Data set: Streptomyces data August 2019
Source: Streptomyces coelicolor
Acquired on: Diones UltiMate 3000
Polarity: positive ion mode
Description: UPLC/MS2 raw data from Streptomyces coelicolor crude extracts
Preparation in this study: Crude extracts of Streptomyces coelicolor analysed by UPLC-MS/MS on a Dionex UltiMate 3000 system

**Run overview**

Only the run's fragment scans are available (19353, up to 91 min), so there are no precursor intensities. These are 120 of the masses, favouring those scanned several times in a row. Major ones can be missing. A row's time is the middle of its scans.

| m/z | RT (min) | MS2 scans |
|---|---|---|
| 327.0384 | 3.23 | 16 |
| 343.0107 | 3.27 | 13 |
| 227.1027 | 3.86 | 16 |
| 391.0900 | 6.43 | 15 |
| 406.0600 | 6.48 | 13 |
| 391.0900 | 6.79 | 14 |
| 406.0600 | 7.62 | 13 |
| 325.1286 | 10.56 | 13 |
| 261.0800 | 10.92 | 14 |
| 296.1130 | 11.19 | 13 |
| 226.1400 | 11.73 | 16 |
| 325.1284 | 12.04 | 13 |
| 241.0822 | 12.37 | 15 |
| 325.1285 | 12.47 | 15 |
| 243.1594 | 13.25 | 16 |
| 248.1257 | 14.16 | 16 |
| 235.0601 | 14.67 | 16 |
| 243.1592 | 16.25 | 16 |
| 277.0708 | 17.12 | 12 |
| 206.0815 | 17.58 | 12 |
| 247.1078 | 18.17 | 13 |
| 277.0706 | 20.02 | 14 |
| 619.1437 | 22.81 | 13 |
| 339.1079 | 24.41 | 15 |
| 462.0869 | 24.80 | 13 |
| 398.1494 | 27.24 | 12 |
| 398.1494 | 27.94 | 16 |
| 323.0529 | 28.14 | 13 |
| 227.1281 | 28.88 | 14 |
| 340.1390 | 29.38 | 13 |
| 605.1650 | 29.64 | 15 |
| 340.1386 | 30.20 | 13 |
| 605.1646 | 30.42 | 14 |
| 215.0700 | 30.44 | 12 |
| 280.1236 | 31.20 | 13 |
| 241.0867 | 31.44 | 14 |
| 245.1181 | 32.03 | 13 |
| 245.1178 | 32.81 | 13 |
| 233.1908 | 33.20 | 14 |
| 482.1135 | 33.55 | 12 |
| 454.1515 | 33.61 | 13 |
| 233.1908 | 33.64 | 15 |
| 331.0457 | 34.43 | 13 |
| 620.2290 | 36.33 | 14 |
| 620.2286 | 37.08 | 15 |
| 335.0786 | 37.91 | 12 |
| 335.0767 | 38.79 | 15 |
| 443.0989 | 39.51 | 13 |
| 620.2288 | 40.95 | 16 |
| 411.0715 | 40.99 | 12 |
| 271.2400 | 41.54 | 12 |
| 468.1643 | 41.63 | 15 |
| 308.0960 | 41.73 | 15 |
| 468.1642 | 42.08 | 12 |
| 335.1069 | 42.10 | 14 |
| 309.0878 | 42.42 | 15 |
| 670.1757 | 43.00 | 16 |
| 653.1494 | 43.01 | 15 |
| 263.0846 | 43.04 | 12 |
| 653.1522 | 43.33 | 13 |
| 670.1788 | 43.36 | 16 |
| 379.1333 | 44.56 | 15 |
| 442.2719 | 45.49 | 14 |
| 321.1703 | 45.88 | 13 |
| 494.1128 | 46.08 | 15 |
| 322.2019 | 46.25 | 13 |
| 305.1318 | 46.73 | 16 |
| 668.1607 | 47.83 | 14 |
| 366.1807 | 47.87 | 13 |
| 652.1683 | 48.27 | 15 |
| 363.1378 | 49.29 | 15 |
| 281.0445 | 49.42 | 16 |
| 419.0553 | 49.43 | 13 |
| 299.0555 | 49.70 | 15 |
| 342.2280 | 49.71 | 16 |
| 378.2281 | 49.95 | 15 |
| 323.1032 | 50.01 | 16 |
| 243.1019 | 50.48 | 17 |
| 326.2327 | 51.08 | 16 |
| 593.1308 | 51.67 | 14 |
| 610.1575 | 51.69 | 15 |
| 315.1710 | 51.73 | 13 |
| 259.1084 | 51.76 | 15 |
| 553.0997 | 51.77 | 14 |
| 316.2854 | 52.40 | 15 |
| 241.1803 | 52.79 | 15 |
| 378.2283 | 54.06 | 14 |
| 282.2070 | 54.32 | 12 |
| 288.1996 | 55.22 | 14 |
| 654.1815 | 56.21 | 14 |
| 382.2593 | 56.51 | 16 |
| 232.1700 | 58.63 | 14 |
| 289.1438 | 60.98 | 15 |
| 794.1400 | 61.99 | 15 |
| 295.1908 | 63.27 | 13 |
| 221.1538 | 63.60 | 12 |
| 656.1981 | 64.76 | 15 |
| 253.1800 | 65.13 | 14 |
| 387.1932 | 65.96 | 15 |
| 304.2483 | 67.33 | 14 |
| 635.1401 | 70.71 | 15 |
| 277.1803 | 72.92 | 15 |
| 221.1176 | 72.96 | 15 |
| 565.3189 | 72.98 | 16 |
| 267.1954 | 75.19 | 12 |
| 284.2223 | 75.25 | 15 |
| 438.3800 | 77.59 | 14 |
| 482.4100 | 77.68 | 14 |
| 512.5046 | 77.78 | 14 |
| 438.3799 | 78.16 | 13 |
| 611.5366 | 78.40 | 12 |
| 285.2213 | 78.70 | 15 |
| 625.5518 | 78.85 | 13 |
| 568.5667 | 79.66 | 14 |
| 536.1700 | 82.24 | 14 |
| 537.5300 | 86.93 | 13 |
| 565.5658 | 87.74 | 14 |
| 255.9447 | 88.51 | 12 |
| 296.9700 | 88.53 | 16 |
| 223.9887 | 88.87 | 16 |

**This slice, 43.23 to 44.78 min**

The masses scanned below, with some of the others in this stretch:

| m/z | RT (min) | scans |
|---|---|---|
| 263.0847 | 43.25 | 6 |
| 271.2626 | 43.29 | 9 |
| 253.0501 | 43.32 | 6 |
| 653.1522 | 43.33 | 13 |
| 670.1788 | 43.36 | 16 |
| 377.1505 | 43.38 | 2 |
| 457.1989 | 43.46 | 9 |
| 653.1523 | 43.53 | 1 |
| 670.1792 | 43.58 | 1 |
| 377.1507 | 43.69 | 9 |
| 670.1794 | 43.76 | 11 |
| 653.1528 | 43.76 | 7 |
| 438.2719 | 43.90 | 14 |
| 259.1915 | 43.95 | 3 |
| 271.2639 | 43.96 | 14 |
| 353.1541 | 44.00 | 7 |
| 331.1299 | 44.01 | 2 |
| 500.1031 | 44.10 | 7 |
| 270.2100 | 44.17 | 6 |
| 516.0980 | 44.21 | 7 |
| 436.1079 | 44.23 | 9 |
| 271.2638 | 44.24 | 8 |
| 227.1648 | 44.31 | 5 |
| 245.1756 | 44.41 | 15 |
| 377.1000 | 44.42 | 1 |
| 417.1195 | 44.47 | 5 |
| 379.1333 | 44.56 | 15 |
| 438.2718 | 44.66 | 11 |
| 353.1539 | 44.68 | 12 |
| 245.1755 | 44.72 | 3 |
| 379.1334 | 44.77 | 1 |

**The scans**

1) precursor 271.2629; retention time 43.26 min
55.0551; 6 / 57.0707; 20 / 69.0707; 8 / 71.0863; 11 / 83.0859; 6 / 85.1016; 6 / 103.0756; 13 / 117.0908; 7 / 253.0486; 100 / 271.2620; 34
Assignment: Assigned product ions: 103.0756 C5H11O2+, 71.0863 C5H11+, 57.0707 C4H9+. Likely formula C17H34O2 ([M+H]+, ion C17H35O2+). Much of the strong signal is not assigned to this ion.

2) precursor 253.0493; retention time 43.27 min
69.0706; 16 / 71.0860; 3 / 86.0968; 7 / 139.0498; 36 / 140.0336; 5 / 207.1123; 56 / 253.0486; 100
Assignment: Small ions: 139.0498 C6H7N2O2+, 86.0968 C5H12N+, 69.0706 C5H9+.

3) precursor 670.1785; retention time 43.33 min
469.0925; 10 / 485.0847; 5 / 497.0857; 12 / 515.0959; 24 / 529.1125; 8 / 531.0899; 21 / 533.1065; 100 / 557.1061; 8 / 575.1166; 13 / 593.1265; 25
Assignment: Peaks explained: 593.1265 C30H25O13+, 575.1166 C30H23O12+, 533.1065 C28H21O11+, 529.1125 C29H21O10+. Likely formula C32H28O15 ([M+NH4]+, ion C32H32NO15+).
Possible structures for C32H28O15 [M+NH4]+ (probability):
CC(=O)OC12CC(C(=O)c3c1cc1c(c3O)C(C)OC(CC(=O)O)C1)c1c(O)c3c(c(O)c12)C(=O)C(CC(O)CC(=O)O)=C(O)C3=O: 17%
not listed: 83%

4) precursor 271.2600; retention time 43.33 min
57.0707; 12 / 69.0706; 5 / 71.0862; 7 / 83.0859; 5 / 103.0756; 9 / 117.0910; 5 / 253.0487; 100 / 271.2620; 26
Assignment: Small ions: 71.0862 C5H11+, 69.0706 C5H9+, 57.0707 C4H9+.

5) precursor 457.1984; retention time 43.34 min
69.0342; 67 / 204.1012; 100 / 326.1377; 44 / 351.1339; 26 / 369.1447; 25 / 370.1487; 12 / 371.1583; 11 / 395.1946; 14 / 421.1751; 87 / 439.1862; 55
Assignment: Neutral losses: H2O to 439.1862, 2 H2O to 421.1751. Small ions: 69.0342 C4H5O+. Candidate ion formulas, none certain: C24H29N2O7+, score 0.50.

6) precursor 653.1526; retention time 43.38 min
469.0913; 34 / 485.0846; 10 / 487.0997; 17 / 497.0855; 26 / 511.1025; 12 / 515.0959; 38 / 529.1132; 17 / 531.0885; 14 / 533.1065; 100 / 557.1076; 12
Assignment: Appears at about the same time as scan 3, and the two masses fit one molecule, C32H28O15, as [M+NH4]+ there and [M+H]+ here. That would make the ion C32H29O15+.
Possible structures for C32H28O15 [M+H]+ (probability):
CC(=O)OC12CC(C(=O)c3c1cc1c(c3O)C(C)OC(CC(=O)O)C1)c1c(O)c3c(c(O)c12)C(O)=C(CC(O)CC(=O)O)C(=O)C3=O: 24%
not listed: 76%

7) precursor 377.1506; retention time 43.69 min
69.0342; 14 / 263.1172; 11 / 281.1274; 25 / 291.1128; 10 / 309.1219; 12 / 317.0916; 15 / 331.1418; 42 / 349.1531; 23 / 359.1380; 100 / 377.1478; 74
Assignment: Neutral losses: H2O to 359.1380. Assigned product ions: 359.1380 C22H19N2O3+, 349.1531 C21H21N2O3+, 331.1418 C21H19N2O2+, 317.0916 C19H13N2O3+, 281.1274 C17H17N2O2+, 69.0342 C4H5O+. Likely formula C22H20N2O4 ([M+H]+, ion C22H21N2O4+).

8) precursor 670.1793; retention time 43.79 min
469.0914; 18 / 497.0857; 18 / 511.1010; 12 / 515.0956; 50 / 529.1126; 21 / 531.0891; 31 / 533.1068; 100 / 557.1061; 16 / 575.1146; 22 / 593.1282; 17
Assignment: Assigned product ions: 593.1282 C30H25O13+, 575.1146 C30H23O12+, 557.1061 C30H21O11+, 533.1068 C28H21O11+, 529.1126 C29H21O10+, 511.1010 C29H19O9+. Likely formula C32H28O15 ([M+NH4]+, ion C32H32NO15+).
Possible structures for C32H28O15 [M+NH4]+ (probability):
CC(=O)OC12CC(C(=O)c3c1cc1c(c3O)C(C)OC(CC(=O)O)C1)c1c(O)c3c(c(O)c12)C(=O)C(CC(O)CC(=O)O)=C(O)C3=O: 17%
not listed: 83%

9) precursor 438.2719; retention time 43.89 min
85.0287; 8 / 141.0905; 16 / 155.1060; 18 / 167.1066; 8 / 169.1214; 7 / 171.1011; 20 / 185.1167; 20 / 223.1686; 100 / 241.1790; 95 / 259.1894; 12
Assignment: Peaks explained: 241.1790 C14H25O3+, 223.1686 C14H23O2+, 185.1167 C10H17O3+, 171.1011 C9H15O3+, 155.1060 C9H15O2+, 141.0905 C8H13O2+. Best ion formula, uncertain: C20H40NO9+.

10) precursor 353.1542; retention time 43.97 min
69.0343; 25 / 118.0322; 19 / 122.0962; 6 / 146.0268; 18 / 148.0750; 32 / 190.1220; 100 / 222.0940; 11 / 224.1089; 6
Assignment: Small ions: 122.0962 C8H12N+. Candidate ion formulas, none certain: C17H25N2O4S+, score 0.09.

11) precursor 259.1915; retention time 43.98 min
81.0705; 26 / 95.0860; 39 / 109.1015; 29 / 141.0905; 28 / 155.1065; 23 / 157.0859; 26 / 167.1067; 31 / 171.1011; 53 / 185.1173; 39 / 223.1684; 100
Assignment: Likely formula C14H26O4 ([M+H]+, ion C14H27O4+).

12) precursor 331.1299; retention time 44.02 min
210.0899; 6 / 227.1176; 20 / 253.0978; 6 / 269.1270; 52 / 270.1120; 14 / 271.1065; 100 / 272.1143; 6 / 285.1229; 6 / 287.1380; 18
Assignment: Peaks explained: 287.1380 C16H19N2O3+, 271.1065 C15H15N2O3+, 270.1120 C16H16NO3+, 269.1270 C16H17N2O2+, 227.1176 C14H15N2O+, 210.0899 C14H12NO+. Likely formula C17H18N2O5 ([M+H]+, ion C17H19N2O5+).

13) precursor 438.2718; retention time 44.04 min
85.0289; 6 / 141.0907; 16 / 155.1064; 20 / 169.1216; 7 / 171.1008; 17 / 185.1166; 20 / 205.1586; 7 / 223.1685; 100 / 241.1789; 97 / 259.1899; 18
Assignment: Peaks explained: 241.1789 C14H25O3+, 223.1685 C14H23O2+. Best ion formula, uncertain: C20H40NO9+.

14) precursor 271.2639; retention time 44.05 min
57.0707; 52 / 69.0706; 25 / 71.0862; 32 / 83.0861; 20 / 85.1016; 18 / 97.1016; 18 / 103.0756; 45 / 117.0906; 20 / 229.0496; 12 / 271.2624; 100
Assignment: Assigned ions: 103.0756 C5H11O2+, 71.0862 C5H11+, 57.0707 C4H9+. Likely formula C17H34O2 ([M+H]+, ion C17H35O2+). Likely class: Fatty Acyls.
Possible structures for C17H34O2 [M+H]+ (probability):
Methyl hexadecanoate, CCCCCCCCCCCCCCCC(=O)OC: 37%
not listed: 63%

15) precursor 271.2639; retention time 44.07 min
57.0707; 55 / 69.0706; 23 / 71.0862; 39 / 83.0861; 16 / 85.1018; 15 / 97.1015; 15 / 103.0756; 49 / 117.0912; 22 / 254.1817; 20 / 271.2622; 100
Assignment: Assigned ions: 103.0756 C5H11O2+, 57.0707 C4H9+. Likely formula C17H34O2 ([M+H]+, ion C17H35O2+). Likely class: Fatty Acyls.
Possible structures for C17H34O2 [M+H]+ (probability):
Methyl hexadecanoate, CCCCCCCCCCCCCCCC(=O)OC: 37%
not listed: 63%

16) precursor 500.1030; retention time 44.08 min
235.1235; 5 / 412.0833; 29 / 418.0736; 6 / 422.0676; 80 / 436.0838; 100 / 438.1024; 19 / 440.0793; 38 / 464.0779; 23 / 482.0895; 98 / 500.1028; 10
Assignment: Neutral losses: H2O to 482.0895, C2H4O2 to 440.0793.

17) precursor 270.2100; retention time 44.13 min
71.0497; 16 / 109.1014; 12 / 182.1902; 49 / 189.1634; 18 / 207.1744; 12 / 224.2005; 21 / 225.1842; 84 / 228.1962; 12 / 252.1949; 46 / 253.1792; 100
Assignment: Unassigned.

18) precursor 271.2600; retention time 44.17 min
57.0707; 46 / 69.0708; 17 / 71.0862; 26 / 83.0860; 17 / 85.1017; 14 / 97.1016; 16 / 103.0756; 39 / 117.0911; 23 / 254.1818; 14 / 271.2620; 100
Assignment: Small ions: 71.0862 C5H11+.

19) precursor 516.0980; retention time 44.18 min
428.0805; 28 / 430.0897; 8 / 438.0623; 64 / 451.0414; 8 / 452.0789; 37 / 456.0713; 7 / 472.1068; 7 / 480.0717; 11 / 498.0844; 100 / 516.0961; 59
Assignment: Fragment formulas: 498.0844 C20H11F3N9O4+, 472.1068 C19H13F3N9O3+, 430.0897 C20H12N7O5+. Precursor ion composition C20H13F3N9O5+; no structure assigned.

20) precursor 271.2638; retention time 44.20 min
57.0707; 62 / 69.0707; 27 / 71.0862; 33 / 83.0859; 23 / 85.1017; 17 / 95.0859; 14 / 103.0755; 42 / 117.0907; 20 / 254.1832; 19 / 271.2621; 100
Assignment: Fragments: 103.0755 C5H11O2+, 71.0862 C5H11+, 57.0707 C4H9+. Likely formula C17H34O2 ([M+H]+, ion C17H35O2+). Likely class: Fatty Acyls.
Possible structures for C17H34O2 [M+H]+ (probability):
Methyl hexadecanoate, CCCCCCCCCCCCCCCC(=O)OC: 37%
not listed: 63%

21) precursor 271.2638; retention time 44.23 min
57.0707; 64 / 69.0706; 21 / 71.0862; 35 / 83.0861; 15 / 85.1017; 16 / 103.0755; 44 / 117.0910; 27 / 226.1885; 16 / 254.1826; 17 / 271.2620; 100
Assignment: Peaks explained: 103.0755 C5H11O2+, 57.0707 C4H9+. Likely formula C17H34O2 ([M+H]+, ion C17H35O2+). Likely class: Fatty Acyls.
Possible structures for C17H34O2 [M+H]+ (probability):
Methyl hexadecanoate, CCCCCCCCCCCCCCCC(=O)OC: 37%
not listed: 63%

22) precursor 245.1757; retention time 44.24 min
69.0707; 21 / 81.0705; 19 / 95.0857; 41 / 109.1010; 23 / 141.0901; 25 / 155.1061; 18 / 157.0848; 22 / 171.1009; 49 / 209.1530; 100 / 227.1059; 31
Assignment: Likely formula C13H24O4 ([M+H]+, ion C13H25O4+).

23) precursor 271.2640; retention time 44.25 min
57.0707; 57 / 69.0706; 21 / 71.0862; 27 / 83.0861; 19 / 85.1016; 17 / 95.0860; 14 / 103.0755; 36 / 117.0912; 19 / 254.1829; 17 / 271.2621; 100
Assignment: Fragments: 103.0755 C5H11O2+, 71.0862 C5H11+, 69.0706 C5H9+, 57.0707 C4H9+. Likely formula C17H34O2 ([M+H]+, ion C17H35O2+). Likely class: Fatty Acyls.
Possible structures for C17H34O2 [M+H]+ (probability):
Methyl hexadecanoate, CCCCCCCCCCCCCCCC(=O)OC: 37%
not listed: 63%

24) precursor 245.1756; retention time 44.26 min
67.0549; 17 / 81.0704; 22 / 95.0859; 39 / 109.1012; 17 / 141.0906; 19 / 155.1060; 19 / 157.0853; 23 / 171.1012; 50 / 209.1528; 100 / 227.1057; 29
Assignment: Fragment formulas: 209.1528 C13H21O2+, 171.1012 C9H15O3+. Likely formula C13H24O4 ([M+H]+, ion C13H25O4+).

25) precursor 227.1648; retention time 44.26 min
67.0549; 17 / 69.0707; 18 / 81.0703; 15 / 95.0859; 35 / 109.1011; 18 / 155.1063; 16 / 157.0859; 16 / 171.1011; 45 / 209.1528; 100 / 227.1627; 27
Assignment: Fragments: 209.1528 C13H21O2+, 171.1011 C9H15O3+. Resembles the [M+H-H2O]+ spectrum of 10-Hydroxydecanoic acid (O=C(O)CCCCCCCCCO, m/z 171.1380); the precursor differs by +C3H4O. (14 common, 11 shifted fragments) Ion formula C13H23O3+. Treat the relationship as a lead only.

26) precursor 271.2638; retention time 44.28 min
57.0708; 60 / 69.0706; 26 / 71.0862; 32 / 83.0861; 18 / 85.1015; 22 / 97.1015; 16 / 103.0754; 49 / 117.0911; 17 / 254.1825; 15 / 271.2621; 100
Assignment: Likely formula C17H34O2 ([M+H]+, ion C17H35O2+). Likely class: Fatty Acyls.
Possible structures for C17H34O2 [M+H]+ (probability):
Methyl hexadecanoate, CCCCCCCCCCCCCCCC(=O)OC: 37%
not listed: 63%

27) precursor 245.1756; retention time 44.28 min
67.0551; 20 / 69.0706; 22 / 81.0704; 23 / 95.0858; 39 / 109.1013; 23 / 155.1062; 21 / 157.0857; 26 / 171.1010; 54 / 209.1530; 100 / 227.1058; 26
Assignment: Assigned ions: 209.1530 C13H21O2+, 171.1010 C9H15O3+, 157.0857 C8H13O3+, 95.0858 C7H11+. Likely formula C13H24O4 ([M+H]+, ion C13H25O4+).

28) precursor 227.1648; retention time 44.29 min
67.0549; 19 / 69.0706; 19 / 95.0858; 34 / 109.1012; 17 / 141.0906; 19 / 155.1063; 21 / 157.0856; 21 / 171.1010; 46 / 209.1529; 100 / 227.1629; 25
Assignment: Fragments: 209.1529 C13H21O2+, 171.1010 C9H15O3+, 155.1063 C9H15O2+, 95.0858 C7H11+. Ion formula C13H23O3+; adduct and structure open.

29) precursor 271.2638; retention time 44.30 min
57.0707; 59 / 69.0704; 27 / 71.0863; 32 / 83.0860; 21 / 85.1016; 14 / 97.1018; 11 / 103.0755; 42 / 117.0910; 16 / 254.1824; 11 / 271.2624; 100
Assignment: Fragments: 103.0755 C5H11O2+, 57.0707 C4H9+. Likely formula C17H34O2 ([M+H]+, ion C17H35O2+). Likely class: Fatty Acyls.
Possible structures for C17H34O2 [M+H]+ (probability):
Methyl hexadecanoate, CCCCCCCCCCCCCCCC(=O)OC: 38%
not listed: 62%

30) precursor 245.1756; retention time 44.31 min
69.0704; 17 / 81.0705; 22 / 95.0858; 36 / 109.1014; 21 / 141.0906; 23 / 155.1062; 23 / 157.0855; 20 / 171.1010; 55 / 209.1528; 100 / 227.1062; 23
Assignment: Assigned product ions: 209.1528 C13H21O2+, 171.1010 C9H15O3+, 95.0858 C7H11+. Likely formula C13H24O4 ([M+H]+, ion C13H25O4+).

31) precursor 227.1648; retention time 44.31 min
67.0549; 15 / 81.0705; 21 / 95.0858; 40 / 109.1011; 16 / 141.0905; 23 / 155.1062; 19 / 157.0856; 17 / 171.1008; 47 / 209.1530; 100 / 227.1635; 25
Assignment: Assigned product ions: 209.1530 C13H21O2+, 171.1008 C9H15O3+, 95.0858 C7H11+. Level 3: related to the [M+H-2H2O]+ ion of 12-Hydroxy lauric acid, O=C(O)CCCCCCCCCCCO, with +CH2O2 (+46.0055 Da). (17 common, 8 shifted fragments) Ion formula C13H23O3+. Treat the relationship as a lead only.

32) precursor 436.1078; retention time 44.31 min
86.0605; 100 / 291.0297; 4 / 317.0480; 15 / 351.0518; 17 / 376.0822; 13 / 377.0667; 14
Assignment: Assigned ions: 377.0667 C18H17O7S+, 351.0518 C16H15O7S+, 317.0480 C16H13O5S+, 86.0605 C4H8NO+. Best ion formula, uncertain: C20H22NO8S+.

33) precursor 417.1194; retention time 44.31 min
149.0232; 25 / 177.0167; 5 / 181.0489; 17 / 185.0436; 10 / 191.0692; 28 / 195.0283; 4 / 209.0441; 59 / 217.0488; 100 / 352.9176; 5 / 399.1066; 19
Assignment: Likely formula C21H20O9 ([M+H]+, ion C21H21O9+).

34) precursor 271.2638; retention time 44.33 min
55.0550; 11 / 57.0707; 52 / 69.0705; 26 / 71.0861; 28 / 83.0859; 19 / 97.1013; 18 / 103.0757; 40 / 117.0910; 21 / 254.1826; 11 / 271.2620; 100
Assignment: Assigned product ions: 103.0757 C5H11O2+, 57.0707 C4H9+. Likely formula C17H34O2 ([M+H]+, ion C17H35O2+). Likely class: Fatty Acyls.
Possible structures for C17H34O2 [M+H]+ (probability):
Methyl hexadecanoate, CCCCCCCCCCCCCCCC(=O)OC: 37%
not listed: 63%

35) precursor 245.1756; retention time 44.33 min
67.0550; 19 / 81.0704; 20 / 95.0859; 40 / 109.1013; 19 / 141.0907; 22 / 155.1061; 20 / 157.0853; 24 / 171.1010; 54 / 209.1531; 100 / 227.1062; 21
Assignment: Assigned ions: 209.1531 C13H21O2+, 171.1010 C9H15O3+, 95.0859 C7H11+. Likely formula C13H24O4 ([M+H]+, ion C13H25O4+).

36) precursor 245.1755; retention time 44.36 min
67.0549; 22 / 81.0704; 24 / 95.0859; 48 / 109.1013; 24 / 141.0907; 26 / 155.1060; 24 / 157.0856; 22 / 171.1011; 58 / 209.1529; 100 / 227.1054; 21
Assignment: Assigned ions: 209.1529 C13H21O2+, 171.1011 C9H15O3+, 155.1060 C9H15O2+, 141.0907 C8H13O2+, 95.0859 C7H11+, 81.0704 C6H9+. Likely formula C13H24O4 ([M+H]+, ion C13H25O4+).

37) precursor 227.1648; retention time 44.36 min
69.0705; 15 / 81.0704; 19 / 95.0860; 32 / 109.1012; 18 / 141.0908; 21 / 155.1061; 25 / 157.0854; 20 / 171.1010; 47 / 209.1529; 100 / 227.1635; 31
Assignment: Assigned product ions: 209.1529 C13H21O2+, 171.1010 C9H15O3+, 157.0854 C8H13O3+, 155.1061 C9H15O2+, 141.0908 C8H13O2+, 95.0860 C7H11+. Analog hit: 12-Hydroxy lauric acid | O=C(O)CCCCCCCCCCCO | [M+H-2H2O]+ | delta +46.0055 | +CH2O2. (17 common, 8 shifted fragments) That gives C13H23O3+. The scaffold is a hypothesis.

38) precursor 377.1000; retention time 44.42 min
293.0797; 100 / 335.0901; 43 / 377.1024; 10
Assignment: Neutral losses: C2H2O to 335.0901. Likely formula C20H18O6 ([M+Na]+, ion C20H18NaO6+). Likely class: Stilbenes.

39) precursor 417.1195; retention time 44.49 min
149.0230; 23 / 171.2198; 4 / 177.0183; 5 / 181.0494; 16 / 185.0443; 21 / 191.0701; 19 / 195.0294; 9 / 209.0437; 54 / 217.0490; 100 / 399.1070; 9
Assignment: Assigned ions: 217.0490 C12H9O4+, 209.0437 C10H9O5+, 149.0230 C8H5O3+. Likely formula C21H20O9 ([M+H]+, ion C21H21O9+).

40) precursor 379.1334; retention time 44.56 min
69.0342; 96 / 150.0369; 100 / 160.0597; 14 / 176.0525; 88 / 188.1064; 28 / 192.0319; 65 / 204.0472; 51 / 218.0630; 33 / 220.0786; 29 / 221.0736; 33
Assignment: Neutral losses: C8H13NO5 to 176.0525. Fragment formulas: 192.0319 C6H10NO4S+, 176.0525 C10H10NS+, 150.0369 C8H8NS+, 69.0342 C4H5O+. Best ion formula, uncertain: C18H23N2O5S+.

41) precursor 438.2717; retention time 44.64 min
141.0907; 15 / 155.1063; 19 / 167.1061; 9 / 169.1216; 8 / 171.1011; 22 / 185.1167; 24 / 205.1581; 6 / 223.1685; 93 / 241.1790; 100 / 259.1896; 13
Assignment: Fragment formulas: 241.1790 C14H25O3+, 223.1685 C14H23O2+, 185.1167 C10H17O3+, 171.1011 C9H15O3+, 155.1063 C9H15O2+, 141.0907 C8H13O2+. Best ion formula, uncertain: C20H40NO9+.

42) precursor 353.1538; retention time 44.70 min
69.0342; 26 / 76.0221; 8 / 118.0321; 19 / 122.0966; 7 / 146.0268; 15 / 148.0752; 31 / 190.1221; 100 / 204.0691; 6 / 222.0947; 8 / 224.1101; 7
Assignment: Small ions: 122.0966 C8H12N+, 69.0342 C4H5O+. Candidate ion formulas, none certain: C17H25N2O4S+, score 0.19.

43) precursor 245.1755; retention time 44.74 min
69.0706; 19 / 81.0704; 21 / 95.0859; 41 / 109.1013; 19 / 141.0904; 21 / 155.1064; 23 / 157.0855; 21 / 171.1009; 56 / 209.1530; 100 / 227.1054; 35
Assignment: Fragments: 209.1530 C13H21O2+, 171.1009 C9H15O3+, 95.0859 C7H11+. Likely formula C13H24O4 ([M+H]+, ion C13H25O4+).

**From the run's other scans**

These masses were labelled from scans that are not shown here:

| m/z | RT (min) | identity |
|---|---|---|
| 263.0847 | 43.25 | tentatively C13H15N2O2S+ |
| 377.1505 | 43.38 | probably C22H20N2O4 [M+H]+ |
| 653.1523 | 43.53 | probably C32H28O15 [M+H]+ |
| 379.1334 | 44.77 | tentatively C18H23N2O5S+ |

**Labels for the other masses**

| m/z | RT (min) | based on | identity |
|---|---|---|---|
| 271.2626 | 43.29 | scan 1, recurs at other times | probably C17H34O2 [M+H]+ (the spectrum may be mixed) (perhaps background, or a peak's tail) |
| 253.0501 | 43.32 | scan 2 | not assigned |
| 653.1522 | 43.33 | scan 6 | probably C32H28O15 [M+H]+ |
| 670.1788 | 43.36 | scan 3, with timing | probably [M+NH4]+ of the molecule that gives 653.1522 (C32H28O15) |
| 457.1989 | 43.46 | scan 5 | not assigned |
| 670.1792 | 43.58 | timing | probably [M+NH4]+ of the molecule that gives 653.1523 (C32H28O15) |
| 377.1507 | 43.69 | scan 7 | probably C22H20N2O4 [M+H]+ |
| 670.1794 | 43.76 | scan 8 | probably C32H28O15 [M+NH4]+ |
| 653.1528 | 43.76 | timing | probably [M+H]+ of the molecule that gives 670.1794 (C32H28O15) |
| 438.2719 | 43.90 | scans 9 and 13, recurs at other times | tentatively C20H40NO9+ (perhaps background, or a peak's tail) |
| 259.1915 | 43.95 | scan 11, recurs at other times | probably C14H26O4 [M+H]+ (perhaps background, or a peak's tail) |
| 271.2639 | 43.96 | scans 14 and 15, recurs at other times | probably C17H34O2 [M+H]+ (perhaps background, or a peak's tail) |
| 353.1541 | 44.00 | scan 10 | not assigned |
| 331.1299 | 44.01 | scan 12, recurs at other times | probably C17H18N2O5 [M+H]+ (perhaps background, or a peak's tail) |
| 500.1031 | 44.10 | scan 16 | not assigned |
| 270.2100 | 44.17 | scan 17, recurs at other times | not assigned (perhaps background, or a peak's tail) |
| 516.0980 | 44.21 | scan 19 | C20H13F3N9O5+ |
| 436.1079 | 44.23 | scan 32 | tentatively C20H22NO8S+ |
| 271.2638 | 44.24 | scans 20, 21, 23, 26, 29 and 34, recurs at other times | probably C17H34O2 [M+H]+ (perhaps background, or a peak's tail) |
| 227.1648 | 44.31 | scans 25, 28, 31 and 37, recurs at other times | C13H23O3+ (perhaps background, or a peak's tail) |
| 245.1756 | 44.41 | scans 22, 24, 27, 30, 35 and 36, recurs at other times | probably C13H24O4 [M+H]+ (perhaps background, or a peak's tail) |
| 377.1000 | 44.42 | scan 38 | probably C20H18O6 [M+Na]+ |
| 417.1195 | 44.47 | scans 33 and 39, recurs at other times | probably C21H20O9 [M+H]+ (perhaps background, or a peak's tail) |
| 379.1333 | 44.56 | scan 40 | tentatively C18H23N2O5S+ |
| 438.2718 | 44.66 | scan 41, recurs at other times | tentatively C20H40NO9+ (perhaps background, or a peak's tail) |
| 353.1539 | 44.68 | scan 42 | not assigned |
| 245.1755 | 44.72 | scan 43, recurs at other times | probably C13H24O4 [M+H]+ (perhaps background, or a peak's tail) |

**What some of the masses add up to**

- At 43.33 min, 2 masses probably come from one molecule, C32H28O15: 653.1522 [M+H]+ and 670.1788 [M+NH4]+.
- At 43.53 min, 2 masses probably come from one molecule, C32H28O15: 653.1523 [M+H]+ and 670.1792 [M+NH4]+.
- At 43.76 min, 2 masses probably come from one molecule, C32H28O15: 670.1794 [M+NH4]+ and 653.1528 [M+H]+.